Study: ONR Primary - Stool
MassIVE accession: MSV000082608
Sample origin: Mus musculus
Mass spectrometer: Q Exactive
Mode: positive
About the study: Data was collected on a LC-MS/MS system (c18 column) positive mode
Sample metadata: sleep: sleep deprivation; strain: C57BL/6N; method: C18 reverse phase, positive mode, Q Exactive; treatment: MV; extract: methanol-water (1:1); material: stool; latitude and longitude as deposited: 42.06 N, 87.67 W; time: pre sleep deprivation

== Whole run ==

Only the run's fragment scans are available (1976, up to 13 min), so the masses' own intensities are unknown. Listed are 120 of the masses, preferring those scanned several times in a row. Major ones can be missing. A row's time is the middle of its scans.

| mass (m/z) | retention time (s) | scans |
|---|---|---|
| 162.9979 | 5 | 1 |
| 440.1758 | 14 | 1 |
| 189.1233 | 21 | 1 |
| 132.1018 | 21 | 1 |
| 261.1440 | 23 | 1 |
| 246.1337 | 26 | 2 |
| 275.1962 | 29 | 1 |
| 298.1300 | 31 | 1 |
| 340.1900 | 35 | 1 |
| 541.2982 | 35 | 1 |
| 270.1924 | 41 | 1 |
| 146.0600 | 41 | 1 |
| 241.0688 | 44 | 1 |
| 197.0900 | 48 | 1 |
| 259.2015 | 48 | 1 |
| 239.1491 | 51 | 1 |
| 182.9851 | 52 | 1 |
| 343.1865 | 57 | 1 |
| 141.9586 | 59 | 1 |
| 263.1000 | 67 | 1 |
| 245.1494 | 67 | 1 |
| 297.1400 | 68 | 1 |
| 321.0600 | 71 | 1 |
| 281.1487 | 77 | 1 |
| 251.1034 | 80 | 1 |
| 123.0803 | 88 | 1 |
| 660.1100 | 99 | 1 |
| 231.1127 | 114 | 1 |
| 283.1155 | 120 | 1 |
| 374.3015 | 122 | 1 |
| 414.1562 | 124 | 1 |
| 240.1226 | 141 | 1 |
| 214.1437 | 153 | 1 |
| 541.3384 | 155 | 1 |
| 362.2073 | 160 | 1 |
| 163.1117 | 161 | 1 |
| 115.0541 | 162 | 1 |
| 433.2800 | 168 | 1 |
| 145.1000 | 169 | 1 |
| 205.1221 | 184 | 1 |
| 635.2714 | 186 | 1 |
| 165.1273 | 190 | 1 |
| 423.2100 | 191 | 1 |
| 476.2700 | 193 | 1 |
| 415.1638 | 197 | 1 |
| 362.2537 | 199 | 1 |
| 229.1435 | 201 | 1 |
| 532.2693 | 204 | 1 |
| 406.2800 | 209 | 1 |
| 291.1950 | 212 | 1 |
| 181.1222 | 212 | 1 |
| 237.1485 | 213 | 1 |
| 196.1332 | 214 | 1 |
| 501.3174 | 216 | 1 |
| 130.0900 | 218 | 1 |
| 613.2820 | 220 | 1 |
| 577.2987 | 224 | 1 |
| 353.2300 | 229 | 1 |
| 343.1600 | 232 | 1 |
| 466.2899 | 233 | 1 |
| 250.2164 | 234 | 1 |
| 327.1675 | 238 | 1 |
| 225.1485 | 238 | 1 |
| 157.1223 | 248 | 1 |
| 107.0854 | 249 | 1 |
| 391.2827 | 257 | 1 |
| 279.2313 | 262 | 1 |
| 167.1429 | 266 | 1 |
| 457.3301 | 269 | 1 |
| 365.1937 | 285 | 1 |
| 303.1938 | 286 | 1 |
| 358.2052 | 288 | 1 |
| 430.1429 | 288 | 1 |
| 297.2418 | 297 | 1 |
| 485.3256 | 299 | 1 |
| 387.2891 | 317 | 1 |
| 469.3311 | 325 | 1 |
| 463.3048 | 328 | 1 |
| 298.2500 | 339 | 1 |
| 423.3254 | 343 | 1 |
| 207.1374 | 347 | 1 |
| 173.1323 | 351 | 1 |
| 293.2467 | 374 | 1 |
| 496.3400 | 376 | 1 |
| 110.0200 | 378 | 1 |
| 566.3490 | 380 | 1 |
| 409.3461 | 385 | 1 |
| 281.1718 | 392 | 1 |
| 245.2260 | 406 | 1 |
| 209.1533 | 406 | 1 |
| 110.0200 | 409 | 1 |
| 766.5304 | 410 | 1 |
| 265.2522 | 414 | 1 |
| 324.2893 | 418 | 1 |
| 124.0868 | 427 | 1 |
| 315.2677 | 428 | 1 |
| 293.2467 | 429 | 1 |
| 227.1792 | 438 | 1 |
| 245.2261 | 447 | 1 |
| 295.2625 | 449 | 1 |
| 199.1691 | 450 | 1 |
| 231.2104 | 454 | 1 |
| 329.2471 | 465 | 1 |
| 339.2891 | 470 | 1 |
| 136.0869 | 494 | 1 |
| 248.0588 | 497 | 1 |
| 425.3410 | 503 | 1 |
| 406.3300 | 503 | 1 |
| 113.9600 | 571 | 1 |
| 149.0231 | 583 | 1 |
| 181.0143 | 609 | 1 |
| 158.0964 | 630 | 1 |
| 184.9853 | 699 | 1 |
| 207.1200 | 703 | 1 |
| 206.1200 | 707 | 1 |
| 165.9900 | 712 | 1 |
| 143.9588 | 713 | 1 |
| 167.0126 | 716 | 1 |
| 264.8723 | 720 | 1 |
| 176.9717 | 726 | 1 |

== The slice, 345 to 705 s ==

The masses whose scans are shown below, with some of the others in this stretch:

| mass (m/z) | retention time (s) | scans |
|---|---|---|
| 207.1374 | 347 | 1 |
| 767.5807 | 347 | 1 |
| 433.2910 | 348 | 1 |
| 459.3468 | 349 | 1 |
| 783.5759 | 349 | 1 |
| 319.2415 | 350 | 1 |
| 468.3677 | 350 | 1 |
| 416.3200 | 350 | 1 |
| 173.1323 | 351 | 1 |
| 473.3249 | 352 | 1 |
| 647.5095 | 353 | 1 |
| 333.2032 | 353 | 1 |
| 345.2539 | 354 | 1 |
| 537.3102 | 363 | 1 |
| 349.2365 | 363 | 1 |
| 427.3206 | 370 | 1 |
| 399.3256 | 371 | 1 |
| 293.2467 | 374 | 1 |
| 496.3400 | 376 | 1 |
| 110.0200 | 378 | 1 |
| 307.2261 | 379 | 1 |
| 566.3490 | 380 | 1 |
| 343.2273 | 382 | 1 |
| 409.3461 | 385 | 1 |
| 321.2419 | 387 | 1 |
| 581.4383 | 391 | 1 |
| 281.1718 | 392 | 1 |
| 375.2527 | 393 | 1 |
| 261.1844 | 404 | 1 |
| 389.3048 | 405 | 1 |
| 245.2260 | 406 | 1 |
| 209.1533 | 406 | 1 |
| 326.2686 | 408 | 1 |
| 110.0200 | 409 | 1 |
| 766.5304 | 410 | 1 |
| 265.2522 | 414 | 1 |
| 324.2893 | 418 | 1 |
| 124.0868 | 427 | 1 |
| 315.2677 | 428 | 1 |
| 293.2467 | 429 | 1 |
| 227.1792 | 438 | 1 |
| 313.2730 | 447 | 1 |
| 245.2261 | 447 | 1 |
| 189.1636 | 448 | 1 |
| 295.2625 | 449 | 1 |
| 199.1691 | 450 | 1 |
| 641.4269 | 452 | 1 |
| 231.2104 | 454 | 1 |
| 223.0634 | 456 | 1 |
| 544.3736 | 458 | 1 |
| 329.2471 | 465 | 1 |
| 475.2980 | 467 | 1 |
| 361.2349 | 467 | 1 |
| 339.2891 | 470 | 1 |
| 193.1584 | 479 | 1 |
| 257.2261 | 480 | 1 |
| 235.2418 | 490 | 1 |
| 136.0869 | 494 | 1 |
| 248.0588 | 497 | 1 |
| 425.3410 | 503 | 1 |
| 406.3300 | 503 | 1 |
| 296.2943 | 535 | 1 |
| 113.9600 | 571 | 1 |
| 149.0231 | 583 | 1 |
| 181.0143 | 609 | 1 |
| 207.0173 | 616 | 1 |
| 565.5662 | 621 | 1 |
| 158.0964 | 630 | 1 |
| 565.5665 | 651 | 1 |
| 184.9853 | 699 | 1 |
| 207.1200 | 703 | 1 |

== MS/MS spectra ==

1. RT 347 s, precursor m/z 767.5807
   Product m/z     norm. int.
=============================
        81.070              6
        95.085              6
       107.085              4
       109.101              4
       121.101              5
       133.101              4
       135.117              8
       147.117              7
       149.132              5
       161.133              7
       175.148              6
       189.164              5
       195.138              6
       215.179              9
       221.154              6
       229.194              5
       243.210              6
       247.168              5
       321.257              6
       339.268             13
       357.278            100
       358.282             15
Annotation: Tentatively CC(CCC(=O)OC1CCC2(C)C(CCC3C2CC(O)C2(C)C(C(C)CCC(=O)O)CCC32)C1)C1CCC2C3CCC4CC(O)CCC4(C)C3CC(O)C12C or a related isomer (C48H78O7, [M+H]+). Confidence 0.51. Class: Steroids and steroid derivatives.
Fragment ions:
- 81.070 C6H9+
- 95.085 C7H11+
- 107.085 C8H11+
- 109.101 C8H13+
- 121.101 C9H13+
- 133.101 C10H13+
- 135.117 C10H15+
- 147.117 C11H15+
- 149.132 C11H17+
- 161.133 C12H17+
- 175.148 C13H19+
- 189.164 C14H21+
- 195.138 C12H19O2+
- 215.179 C16H23+
- 221.154 C14H21O2+
- 229.194 C17H25+
- 243.210 C18H27+
- 247.168 C16H23O2+
- 321.257 C24H33+
- 339.268 C24H35O+
- 357.278 C24H37O2+

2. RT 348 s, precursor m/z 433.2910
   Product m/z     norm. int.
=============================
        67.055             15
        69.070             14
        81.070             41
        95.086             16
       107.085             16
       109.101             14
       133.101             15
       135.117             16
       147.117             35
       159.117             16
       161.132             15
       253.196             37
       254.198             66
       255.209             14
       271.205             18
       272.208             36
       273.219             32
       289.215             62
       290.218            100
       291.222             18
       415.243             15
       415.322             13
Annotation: By mass alone: 161.132 C12H17+, 159.117 C12H15+, 147.117 C11H15+, 135.117 C10H15+, 133.101 C10H13+, 109.101 C8H13+, 107.085 C8H11+, 95.086 C7H11+, 81.070 C6H9+, 69.070 C5H9+, 67.055 C5H7+.

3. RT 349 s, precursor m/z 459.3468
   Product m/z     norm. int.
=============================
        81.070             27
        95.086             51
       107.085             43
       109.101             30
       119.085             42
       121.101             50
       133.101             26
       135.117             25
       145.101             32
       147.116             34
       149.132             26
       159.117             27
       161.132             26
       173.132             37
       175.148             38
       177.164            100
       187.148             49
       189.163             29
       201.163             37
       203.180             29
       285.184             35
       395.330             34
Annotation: C29H46O4, [M+H]+: Platanic acid or an isomer (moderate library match). CC(=O)C1CCC2(C(=O)O)CCC3(C)C(CCC4C5(C)CCC(O)C(C)(C)C5CCC43C)C12. Belongs to Lipids and lipid-like molecules > Steroids and steroid derivatives.
Fragment ions:
- 81.070 C6H9+
- 95.086 C7H11+
- 107.085 C8H11+
- 109.101 C8H13+
- 119.085 C9H11+
- 121.101 C9H13+
- 133.101 C10H13+
- 135.117 C10H15+
- 145.101 C11H13+
- 147.116 C11H15+
- 149.132 C11H17+
- 159.117 C12H15+
- 161.132 C12H17+
- 173.132 C13H17+
- 175.148 C13H19+
- 177.164 C13H21+
- 187.148 C14H19+
- 189.163 C14H21+
- 201.163 C15H21+
- 203.180 C15H23+
- 395.330 C28H43O+

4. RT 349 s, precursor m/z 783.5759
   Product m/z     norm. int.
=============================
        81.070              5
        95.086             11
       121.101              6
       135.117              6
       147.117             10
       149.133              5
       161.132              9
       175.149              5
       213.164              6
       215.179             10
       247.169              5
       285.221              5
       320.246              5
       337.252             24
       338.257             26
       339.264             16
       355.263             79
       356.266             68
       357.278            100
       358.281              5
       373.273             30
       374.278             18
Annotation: Tentative composition C48H79O8+. Confidence 0.74.
Fragment ions:
- 81.070 C6H9+
- 95.086 C7H11+
- 121.101 C9H13+
- 135.117 C10H15+
- 147.117 C11H15+
- 149.133 C11H17+
- 161.132 C12H17+
- 213.164 C16H21+
- 215.179 C16H23+
- 247.169 C16H23O2+
- 285.221 C20H29O+
- 337.252 C24H33O+
- 355.263 C24H35O2+
- 357.278 C24H37O2+
- 373.273 C24H37O3+

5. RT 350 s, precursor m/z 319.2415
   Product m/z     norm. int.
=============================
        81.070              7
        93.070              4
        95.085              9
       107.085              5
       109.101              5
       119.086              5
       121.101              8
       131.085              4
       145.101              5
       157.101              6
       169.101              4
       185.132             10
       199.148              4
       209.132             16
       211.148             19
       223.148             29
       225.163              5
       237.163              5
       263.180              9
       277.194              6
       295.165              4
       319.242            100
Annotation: Tentative composition C24H31+. Confidence 0.72.
Fragment ions:
- 81.070 C6H9+
- 93.070 C7H9+
- 95.085 C7H11+
- 107.085 C8H11+
- 109.101 C8H13+
- 119.086 C9H11+
- 121.101 C9H13+
- 131.085 C10H11+
- 145.101 C11H13+
- 157.101 C12H13+
- 169.101 C13H13+
- 185.132 C14H17+
- 199.148 C15H19+
- 209.132 C16H17+
- 211.148 C16H19+
- 223.148 C17H19+
- 225.163 C17H21+
- 237.163 C18H21+
- 263.180 C20H23+
- 277.194 C21H25+
- 319.242 C24H31+ (precursor)

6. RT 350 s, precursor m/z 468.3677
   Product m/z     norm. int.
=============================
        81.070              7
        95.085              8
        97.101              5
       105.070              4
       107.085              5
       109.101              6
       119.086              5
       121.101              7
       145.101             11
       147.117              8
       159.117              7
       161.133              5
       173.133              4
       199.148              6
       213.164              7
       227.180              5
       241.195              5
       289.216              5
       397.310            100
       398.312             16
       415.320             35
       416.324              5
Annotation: C27H46O5, seen as [M+NH4]+. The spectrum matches trihydroxycholestanoic acid, CC(CCCC(C)C1CCC2C3C(O)CC4CC(O)CCC4(C)C3CC(O)C12C)C(=O)O (MSI level 2). Belongs to Lipids and lipid-like molecules > Steroids and steroid derivatives.
Fragment ions:
- 81.070 C6H9+
- 95.085 C7H11+
- 97.101 C7H13+
- 105.070 C8H9+
- 107.085 C8H11+
- 109.101 C8H13+
- 119.086 C9H11+
- 121.101 C9H13+
- 145.101 C11H13+
- 147.117 C11H15+
- 159.117 C12H15+
- 161.133 C12H17+
- 173.133 C13H17+
- 199.148 C15H19+
- 213.164 C16H21+
- 227.180 C17H23+
- 241.195 C18H25+
- 397.310 C27H41O2+
- 415.320 C27H43O3+

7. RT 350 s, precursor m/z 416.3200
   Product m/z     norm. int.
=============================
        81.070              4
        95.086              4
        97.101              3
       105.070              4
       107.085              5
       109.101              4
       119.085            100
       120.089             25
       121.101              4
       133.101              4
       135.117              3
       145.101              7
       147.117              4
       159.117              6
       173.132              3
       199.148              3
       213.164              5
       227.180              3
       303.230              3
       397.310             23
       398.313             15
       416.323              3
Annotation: By mass alone: 159.117 C12H15+, 145.101 C11H13+, 119.085 C9H11+, 107.085 C8H11+.

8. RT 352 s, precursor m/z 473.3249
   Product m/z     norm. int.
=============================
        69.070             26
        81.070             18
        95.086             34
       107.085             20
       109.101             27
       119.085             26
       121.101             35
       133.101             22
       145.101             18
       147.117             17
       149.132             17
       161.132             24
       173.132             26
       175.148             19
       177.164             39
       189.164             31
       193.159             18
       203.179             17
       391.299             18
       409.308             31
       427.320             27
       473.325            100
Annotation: Appears at about the same time as scan 6, and the two masses fit one molecule, C27H46O5, as [M+NH4]+ there and [M+Na]+ here. Tentatively trihydroxycholestanoic acid, CC(CCCC(C)C1CCC2C3C(O)CC4CC(O)CCC4(C)C3CC(O)C12C)C(=O)O (C27H46O5, [M+Na]+). Confidence 0.67. Class: Steroids and steroid derivatives. This ion alone may not settle the call.
Fragment ions:
- 69.070 C5H9+
- 81.070 C6H9+
- 95.086 C7H11+
- 107.085 C8H11+
- 109.101 C8H13+
- 119.085 C9H11+
- 121.101 C9H13+
- 133.101 C10H13+
- 145.101 C11H13+
- 147.117 C11H15+
- 149.132 C11H17+
- 161.132 C12H17+
- 173.132 C13H17+
- 175.148 C13H19+
- 177.164 C13H21+
- 189.164 C14H21+
- 193.159 C13H21O+
- 203.179 C15H23+
- 409.308 C26H42NaO2+
- 427.320 C26H44NaO3+
- 473.325 C27H46NaO5+ (precursor)

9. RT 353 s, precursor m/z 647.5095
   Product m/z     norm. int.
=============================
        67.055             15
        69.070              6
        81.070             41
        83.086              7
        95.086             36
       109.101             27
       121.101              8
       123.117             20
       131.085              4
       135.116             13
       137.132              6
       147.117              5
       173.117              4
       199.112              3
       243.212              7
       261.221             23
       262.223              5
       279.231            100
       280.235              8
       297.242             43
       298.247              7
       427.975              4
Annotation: Tentative formulas, best first: C36H71O9+ 0.82; C37H67N4O5+ 0.13. Top candidate: [M+H]+ of C36H70O9. Under C36H71O9+: fragment formulas: 297.242 C18H33O3+, 279.231 C18H31O2+, 261.221 C18H29O+, 243.212 C18H27+, 147.117 C11H15+, 137.132 C10H17+, 135.116 C10H15+, 123.117 C9H15+, 121.101 C9H13+, 109.101 C8H13+, 95.086 C7H11+, 83.086 C6H11+, 81.070 C6H9+, 69.070 C5H9+, 67.055 C5H7+.

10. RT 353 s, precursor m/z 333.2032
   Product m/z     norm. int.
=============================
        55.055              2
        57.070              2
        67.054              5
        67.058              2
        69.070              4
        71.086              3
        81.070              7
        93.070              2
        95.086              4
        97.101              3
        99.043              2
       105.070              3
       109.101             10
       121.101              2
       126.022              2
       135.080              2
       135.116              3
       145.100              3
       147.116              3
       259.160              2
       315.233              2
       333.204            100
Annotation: C18H30NaO4+; most likely C18H30O4 as [M+Na]+. No structure assigned. This scan alone may not settle the call. Confidence 0.90.
Fragment ions:
- 55.055 C4H7+
- 57.070 C4H9+
- 67.054 C5H7+
- 69.070 C5H9+
- 71.086 C5H11+
- 81.070 C6H9+
- 93.070 C7H9+
- 95.086 C7H11+
- 97.101 C7H13+
- 105.070 C8H9+
- 109.101 C8H13+
- 121.101 C9H13+
- 135.080 C9H11O+
- 135.116 C10H15+
- 147.116 C11H15+
- 333.204 C18H30NaO4+ (precursor)

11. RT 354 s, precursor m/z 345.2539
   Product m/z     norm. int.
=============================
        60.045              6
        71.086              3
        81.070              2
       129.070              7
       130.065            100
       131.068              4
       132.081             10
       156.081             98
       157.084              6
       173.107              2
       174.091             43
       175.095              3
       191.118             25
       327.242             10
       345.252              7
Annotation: C21H33N2O2+; most likely C21H32N2O2 as [M+H]+. No structure assigned. Confidence 0.98. Class: Indoles and derivatives.
Fragment ions:
- 60.045 C2H6NO+
- 129.070 C10H9+
- 130.065 C9H8N+
- 132.081 C9H10N+
- 156.081 C11H10N+
- 174.091 C11H12NO+
- 191.118 C11H15N2O+
- 327.242 C21H31N2O+
- 345.252 C21H33N2O2+ (precursor)
Chance of each structure for C21H32N2O2 [M+H]+:
- CCCCCCCCCC(=O)NC(CO)Cc1c[nH]c2ccccc12 (in silico) (21%)
- not listed (79%)

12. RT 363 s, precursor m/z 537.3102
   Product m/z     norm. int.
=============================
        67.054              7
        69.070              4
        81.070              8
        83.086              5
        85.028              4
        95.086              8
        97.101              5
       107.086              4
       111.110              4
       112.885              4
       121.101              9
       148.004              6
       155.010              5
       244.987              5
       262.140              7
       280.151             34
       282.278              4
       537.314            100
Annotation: By mass alone: 121.101 C9H13+, 97.101 C7H13+, 95.086 C7H11+, 85.028 C4H5O2+, 83.086 C6H11+, 81.070 C6H9+, 69.070 C5H9+, 67.054 C5H7+.

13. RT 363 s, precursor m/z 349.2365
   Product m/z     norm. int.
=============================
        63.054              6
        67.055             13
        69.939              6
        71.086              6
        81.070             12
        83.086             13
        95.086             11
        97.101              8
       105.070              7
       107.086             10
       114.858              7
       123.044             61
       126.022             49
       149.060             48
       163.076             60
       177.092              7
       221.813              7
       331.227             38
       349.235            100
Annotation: Losses from the precursor: H2O to 331.227. By mass alone: 123.044 C7H7O2+, 107.086 C8H11+, 105.070 C8H9+, 97.101 C7H13+, 95.086 C7H11+, 83.086 C6H11+, 81.070 C6H9+, 71.086 C5H11+, 67.055 C5H7+.

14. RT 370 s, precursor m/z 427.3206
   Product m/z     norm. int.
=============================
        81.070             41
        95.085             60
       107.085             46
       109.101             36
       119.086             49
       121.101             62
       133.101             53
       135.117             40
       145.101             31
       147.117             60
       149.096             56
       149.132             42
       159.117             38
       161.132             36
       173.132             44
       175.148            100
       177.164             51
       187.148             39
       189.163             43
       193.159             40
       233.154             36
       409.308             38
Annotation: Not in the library, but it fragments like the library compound (CC1(C(=O)O)CCC2(C)CCC3(C)C(=C2C1)CC(=O)C1C2(C)CCC(=O)C(C)(C)C2CCC13C) offset by -42.0106 = -C2H2O. Likely C28H42O3, observed as [M+H]+. The formula is firmer than the structure.
Fragment ions:
- 81.070 C6H9+
- 95.085 C7H11+
- 107.085 C8H11+
- 109.101 C8H13+
- 119.086 C9H11+
- 121.101 C9H13+
- 133.101 C10H13+
- 135.117 C10H15+
- 145.101 C11H13+
- 147.117 C11H15+
- 149.096 C10H13O+
- 149.132 C11H17+
- 159.117 C12H15+
- 161.132 C12H17+
- 173.132 C13H17+
- 175.148 C13H19+
- 177.164 C13H21+
- 187.148 C14H19+
- 189.163 C14H21+
- 409.308 C28H41O2+

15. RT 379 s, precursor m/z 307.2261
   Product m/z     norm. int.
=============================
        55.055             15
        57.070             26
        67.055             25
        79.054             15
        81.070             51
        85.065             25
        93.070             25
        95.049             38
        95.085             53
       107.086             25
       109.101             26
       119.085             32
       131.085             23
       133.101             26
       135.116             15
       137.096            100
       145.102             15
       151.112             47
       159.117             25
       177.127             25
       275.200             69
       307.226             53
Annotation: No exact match. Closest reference: FA 18:2;O ([M+H-H2O]+ 279.2319), shifted by +27.9949 (+CO). Ion formula C19H31O3+. The scaffold is a hypothesis.
Fragment ions:
- 55.055 C4H7+
- 57.070 C4H9+
- 67.055 C5H7+
- 79.054 C6H7+
- 81.070 C6H9+
- 85.065 C5H9O+
- 93.070 C7H9+
- 95.049 C6H7O+
- 95.085 C7H11+
- 107.086 C8H11+
- 109.101 C8H13+
- 119.085 C9H11+
- 131.085 C10H11+
- 133.101 C10H13+
- 135.116 C10H15+
- 137.096 C9H13O+
- 145.102 C11H13+
- 151.112 C10H15O+
- 159.117 C12H15+
- 177.127 C12H17O+
- 307.226 C19H31O3+ (precursor)

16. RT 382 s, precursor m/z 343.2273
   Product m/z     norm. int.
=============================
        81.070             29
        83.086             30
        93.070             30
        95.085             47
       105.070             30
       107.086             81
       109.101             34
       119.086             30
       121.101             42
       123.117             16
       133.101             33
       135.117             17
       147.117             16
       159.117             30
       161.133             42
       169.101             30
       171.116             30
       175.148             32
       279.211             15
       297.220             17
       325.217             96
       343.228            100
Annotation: Ion formula C22H31O3+; adduct and structure open. Confidence 0.99.
Fragment ions:
- 81.070 C6H9+
- 83.086 C6H11+
- 93.070 C7H9+
- 95.085 C7H11+
- 105.070 C8H9+
- 107.086 C8H11+
- 109.101 C8H13+
- 119.086 C9H11+
- 121.101 C9H13+
- 123.117 C9H15+
- 133.101 C10H13+
- 135.117 C10H15+
- 147.117 C11H15+
- 159.117 C12H15+
- 161.133 C12H17+
- 169.101 C13H13+
- 171.116 C13H15+
- 175.148 C13H19+
- 279.211 C21H27+
- 297.220 C21H29O+
- 325.217 C22H29O2+
- 343.228 C22H31O3+ (precursor)
Chance of each structure for C22H32O4 [M+H-H2O]+:
- CC12CCC(O)CC1CCC1C2CCC2C(C3=CC(=O)OC3)CCC21O (18%)
- CC12CCC3C4CCC(O)CC4CCC3C1(O)CCC2C1=CC(=O)OC1 (3%)
- not listed (79%)

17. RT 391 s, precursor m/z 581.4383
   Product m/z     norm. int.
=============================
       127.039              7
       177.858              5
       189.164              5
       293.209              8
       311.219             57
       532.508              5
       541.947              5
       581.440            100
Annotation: C32H62NaO7+; most likely C32H62O7 as [M+Na]+. No structure assigned. Confidence 0.93.
Fragment ions:
- 127.039 C6H7O3+
- 189.164 C14H21+
- 293.209 C16H30NaO3+
- 311.219 C16H32NaO4+
- 581.440 C32H62NaO7+ (precursor)

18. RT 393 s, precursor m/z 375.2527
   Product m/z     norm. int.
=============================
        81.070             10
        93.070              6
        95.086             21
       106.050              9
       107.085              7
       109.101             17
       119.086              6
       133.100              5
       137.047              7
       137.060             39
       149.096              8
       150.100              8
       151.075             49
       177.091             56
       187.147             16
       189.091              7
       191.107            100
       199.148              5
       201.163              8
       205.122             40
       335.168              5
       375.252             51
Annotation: C23H35O4+; most likely C23H34O4 as [M+H]+. No structure assigned. Confidence 0.92.
Fragment ions:
- 81.070 C6H9+
- 93.070 C7H9+
- 95.086 C7H11+
- 107.085 C8H11+
- 109.101 C8H13+
- 119.086 C9H11+
- 137.060 C8H9O2+
- 149.096 C10H13O+
- 151.075 C9H11O2+
- 177.091 C11H13O2+
- 187.147 C14H19+
- 189.091 C12H13O2+
- 191.107 C12H15O2+
- 199.148 C15H19+
- 201.163 C15H21+
- 205.122 C13H17O2+
- 375.252 C23H35O4+ (precursor)
Chance of each structure for C23H34O4 [M+H]+:
- CC(=CCCC1(C)CCc2cc(O)c(C)c(C)c2O1)CCCC(C)C(=O)O (31%)
- COc1cc(C)c2c(c1)CCC(C)(CCCC(C)CC=CC(C)C(=O)O)O2 (in silico) (3%)
- not listed (66%)

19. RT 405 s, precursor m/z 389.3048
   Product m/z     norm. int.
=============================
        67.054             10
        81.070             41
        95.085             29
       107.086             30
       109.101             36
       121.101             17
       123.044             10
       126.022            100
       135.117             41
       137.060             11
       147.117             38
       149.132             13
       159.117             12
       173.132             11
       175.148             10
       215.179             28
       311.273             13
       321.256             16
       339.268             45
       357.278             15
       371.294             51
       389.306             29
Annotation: Ion formula C25H41O3+; adduct and structure open. Confidence 1.00. Class: Steroids and steroid derivatives.
Fragment ions:
- 67.054 C5H7+
- 81.070 C6H9+
- 95.085 C7H11+
- 107.086 C8H11+
- 109.101 C8H13+
- 121.101 C9H13+
- 123.044 C7H7O2+
- 135.117 C10H15+
- 137.060 C8H9O2+
- 147.117 C11H15+
- 149.132 C11H17+
- 159.117 C12H15+
- 173.132 C13H17+
- 175.148 C13H19+
- 215.179 C16H23+
- 311.273 C23H35+
- 339.268 C24H35O+
- 357.278 C24H37O2+
- 371.294 C25H39O2+
- 389.306 C25H41O3+ (precursor)

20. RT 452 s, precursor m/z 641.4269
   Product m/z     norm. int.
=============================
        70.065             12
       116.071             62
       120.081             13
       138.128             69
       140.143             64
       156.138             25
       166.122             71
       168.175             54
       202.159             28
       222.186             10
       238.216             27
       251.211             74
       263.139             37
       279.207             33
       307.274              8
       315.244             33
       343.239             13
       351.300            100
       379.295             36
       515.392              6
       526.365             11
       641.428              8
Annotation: Tentative composition C36H57N4O6+. Confidence 0.69.
Fragment ions:
- 70.065 C4H8N+
- 116.071 C5H10NO2+
- 120.081 C8H10N+
- 138.128 C9H16N+
- 140.143 C9H18N+
- 156.138 C9H18NO+
- 166.122 C10H16NO+
- 168.175 C11H22N+
- 202.159 C14H20N+
- 238.216 C15H28NO+
- 251.211 C15H27N2O+
- 263.139 C14H19N2O3+
- 279.207 C16H27N2O2+
- 307.274 C19H35N2O+
- 315.244 C20H31N2O+
- 343.239 C21H31N2O2+
- 351.300 C21H39N2O2+
- 379.295 C22H39N2O3+
- 526.365 C31H48N3O4+
- 641.428 C36H57N4O6+ (precursor)

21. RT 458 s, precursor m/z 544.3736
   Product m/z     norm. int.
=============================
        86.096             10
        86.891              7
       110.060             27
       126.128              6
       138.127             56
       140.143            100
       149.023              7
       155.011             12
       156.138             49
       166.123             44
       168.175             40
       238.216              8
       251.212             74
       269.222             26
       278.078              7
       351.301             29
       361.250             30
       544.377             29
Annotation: Tentative formulas, best first: C31H50N3O5+ 0.51; C27H56NNaO6P+ 0.28. Under C31H50N3O5+: fragment formulas: 361.250 C21H33N2O3+, 351.301 C21H39N2O2+, 278.078 C12H12N3O5+, 269.222 C15H29N2O2+, 251.212 C15H27N2O+, 238.216 C15H28NO+, 168.175 C11H22N+, 166.123 C10H16NO+, 156.138 C9H18NO+, 149.023 C8H5O3+, 140.143 C9H18N+, 138.127 C9H16N+, 126.128 C8H16N+, 110.060 C6H8NO+, 86.096 C5H12N+.

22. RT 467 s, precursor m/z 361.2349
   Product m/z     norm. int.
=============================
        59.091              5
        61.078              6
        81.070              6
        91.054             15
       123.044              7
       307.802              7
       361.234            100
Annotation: Tentative composition C20H34NaO4+. Confidence 0.71.
Fragment ions:
- 81.070 C6H9+
- 91.054 C7H7+
- 123.044 C7H7O2+
- 361.234 C20H34NaO4+ (precursor)

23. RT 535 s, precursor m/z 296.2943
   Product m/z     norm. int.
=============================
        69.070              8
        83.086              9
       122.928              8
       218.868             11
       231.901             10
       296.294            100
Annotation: Tentative composition C19H38NO+.

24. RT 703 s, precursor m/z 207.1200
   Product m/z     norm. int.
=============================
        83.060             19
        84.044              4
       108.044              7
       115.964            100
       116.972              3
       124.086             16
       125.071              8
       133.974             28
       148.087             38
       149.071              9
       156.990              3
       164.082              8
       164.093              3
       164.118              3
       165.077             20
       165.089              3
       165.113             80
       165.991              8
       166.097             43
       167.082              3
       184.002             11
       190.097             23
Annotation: By mass alone: 125.071 C6H9N2O+, 124.086 C6H10N3+, 83.060 C4H7N2+.

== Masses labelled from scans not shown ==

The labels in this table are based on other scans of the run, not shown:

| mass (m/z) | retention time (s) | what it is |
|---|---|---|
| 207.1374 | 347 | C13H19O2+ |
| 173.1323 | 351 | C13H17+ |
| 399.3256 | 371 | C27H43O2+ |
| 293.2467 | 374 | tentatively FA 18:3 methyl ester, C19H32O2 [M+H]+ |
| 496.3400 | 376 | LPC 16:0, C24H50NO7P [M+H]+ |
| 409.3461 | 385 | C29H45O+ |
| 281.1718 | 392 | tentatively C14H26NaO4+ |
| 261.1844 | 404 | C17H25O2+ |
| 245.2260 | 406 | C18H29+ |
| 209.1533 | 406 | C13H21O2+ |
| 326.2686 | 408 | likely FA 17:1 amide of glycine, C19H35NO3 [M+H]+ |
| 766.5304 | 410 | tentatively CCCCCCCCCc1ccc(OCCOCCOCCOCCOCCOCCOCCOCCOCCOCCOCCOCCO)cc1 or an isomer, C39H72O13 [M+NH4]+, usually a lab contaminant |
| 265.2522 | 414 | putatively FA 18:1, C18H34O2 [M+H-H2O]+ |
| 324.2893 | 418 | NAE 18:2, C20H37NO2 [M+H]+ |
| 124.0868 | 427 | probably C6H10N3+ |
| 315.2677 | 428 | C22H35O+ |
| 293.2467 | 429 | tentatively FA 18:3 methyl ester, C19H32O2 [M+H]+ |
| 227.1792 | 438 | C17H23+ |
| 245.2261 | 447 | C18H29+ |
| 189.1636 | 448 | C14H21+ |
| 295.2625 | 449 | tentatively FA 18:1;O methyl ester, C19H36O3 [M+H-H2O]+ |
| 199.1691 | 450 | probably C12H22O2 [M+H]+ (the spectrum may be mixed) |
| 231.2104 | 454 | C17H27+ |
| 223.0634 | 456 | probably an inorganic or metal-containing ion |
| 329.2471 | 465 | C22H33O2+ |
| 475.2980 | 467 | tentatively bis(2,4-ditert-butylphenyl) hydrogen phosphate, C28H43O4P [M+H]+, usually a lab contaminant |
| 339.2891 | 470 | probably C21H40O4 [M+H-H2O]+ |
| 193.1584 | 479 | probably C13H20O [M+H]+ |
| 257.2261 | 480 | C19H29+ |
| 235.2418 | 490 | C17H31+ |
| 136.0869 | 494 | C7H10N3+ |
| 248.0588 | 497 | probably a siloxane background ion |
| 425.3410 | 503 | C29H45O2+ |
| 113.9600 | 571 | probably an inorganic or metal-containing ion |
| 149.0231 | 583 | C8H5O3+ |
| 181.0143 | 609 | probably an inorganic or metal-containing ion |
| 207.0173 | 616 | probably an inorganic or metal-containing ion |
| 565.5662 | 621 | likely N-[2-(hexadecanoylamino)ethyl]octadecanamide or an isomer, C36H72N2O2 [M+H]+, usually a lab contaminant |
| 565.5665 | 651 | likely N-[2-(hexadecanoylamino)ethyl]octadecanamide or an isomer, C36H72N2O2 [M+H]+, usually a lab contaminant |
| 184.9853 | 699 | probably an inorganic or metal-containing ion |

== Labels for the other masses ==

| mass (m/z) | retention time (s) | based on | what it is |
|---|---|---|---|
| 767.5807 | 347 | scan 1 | tentatively CC(CCC(=O)OC1CCC2(C)C(CCC3C2CC(O)C2(C)C(C(C)CCC(=O)O)CCC32)C1)C1CCC2C3CCC4CC(O)CCC4(C)C3CC(O)C12C or an isomer, C48H78O7 [M+H]+ |
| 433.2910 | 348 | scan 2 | not assigned |
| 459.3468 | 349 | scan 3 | tentatively Platanic acid or an isomer, C29H46O4 [M+H]+, though it lies in a PEG-type series |
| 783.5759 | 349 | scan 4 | tentatively C48H79O8+ |
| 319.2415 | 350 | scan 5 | tentatively C24H31+ |
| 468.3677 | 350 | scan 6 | putatively trihydroxycholestanoic acid, C27H46O5 [M+NH4]+ |
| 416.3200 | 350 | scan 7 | not assigned |
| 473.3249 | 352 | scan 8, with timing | probably [M+Na]+ of the molecule that gives 468.3677 (putatively trihydroxycholestanoic acid) |
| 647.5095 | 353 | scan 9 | not assigned |
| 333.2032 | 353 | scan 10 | probably C18H30O4 [M+Na]+ |
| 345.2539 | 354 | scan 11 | probably C21H32N2O2 [M+H]+ |
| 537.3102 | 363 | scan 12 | not assigned |
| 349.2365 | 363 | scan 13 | not assigned |
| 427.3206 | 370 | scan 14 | probably C28H42O3 [M+H]+ |
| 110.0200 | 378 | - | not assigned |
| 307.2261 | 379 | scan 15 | C19H31O3+ |
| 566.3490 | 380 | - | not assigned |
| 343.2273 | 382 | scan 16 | C22H31O3+ |
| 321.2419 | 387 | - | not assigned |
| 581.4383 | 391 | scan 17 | probably C32H62O7 [M+Na]+ |
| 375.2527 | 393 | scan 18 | probably C23H34O4 [M+H]+ |
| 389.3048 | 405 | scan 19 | C25H41O3+ |
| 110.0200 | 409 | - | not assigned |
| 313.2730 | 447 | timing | probably [M+H]+ of the molecule that gives 295.2625 (tentatively FA 18:1;O methyl ester) |
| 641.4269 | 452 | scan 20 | tentatively C36H57N4O6+ |
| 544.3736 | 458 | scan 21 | not assigned |
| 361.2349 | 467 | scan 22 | tentatively C20H34NaO4+ |
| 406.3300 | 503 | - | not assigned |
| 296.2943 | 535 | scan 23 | tentatively C19H38NO+ |
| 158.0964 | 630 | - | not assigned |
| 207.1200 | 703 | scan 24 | not assigned |

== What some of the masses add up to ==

- At 350 s, 2 masses probably come from one molecule, putatively trihydroxycholestanoic acid (C27H46O5): 468.3677 [M+NH4]+ and 473.3249 [M+Na]+.
- At 449 s, 2 masses probably come from one molecule, tentatively FA 18:1;O methyl ester (C19H36O3): 295.2625 [M+H-H2O]+ and 313.2730 [M+H]+.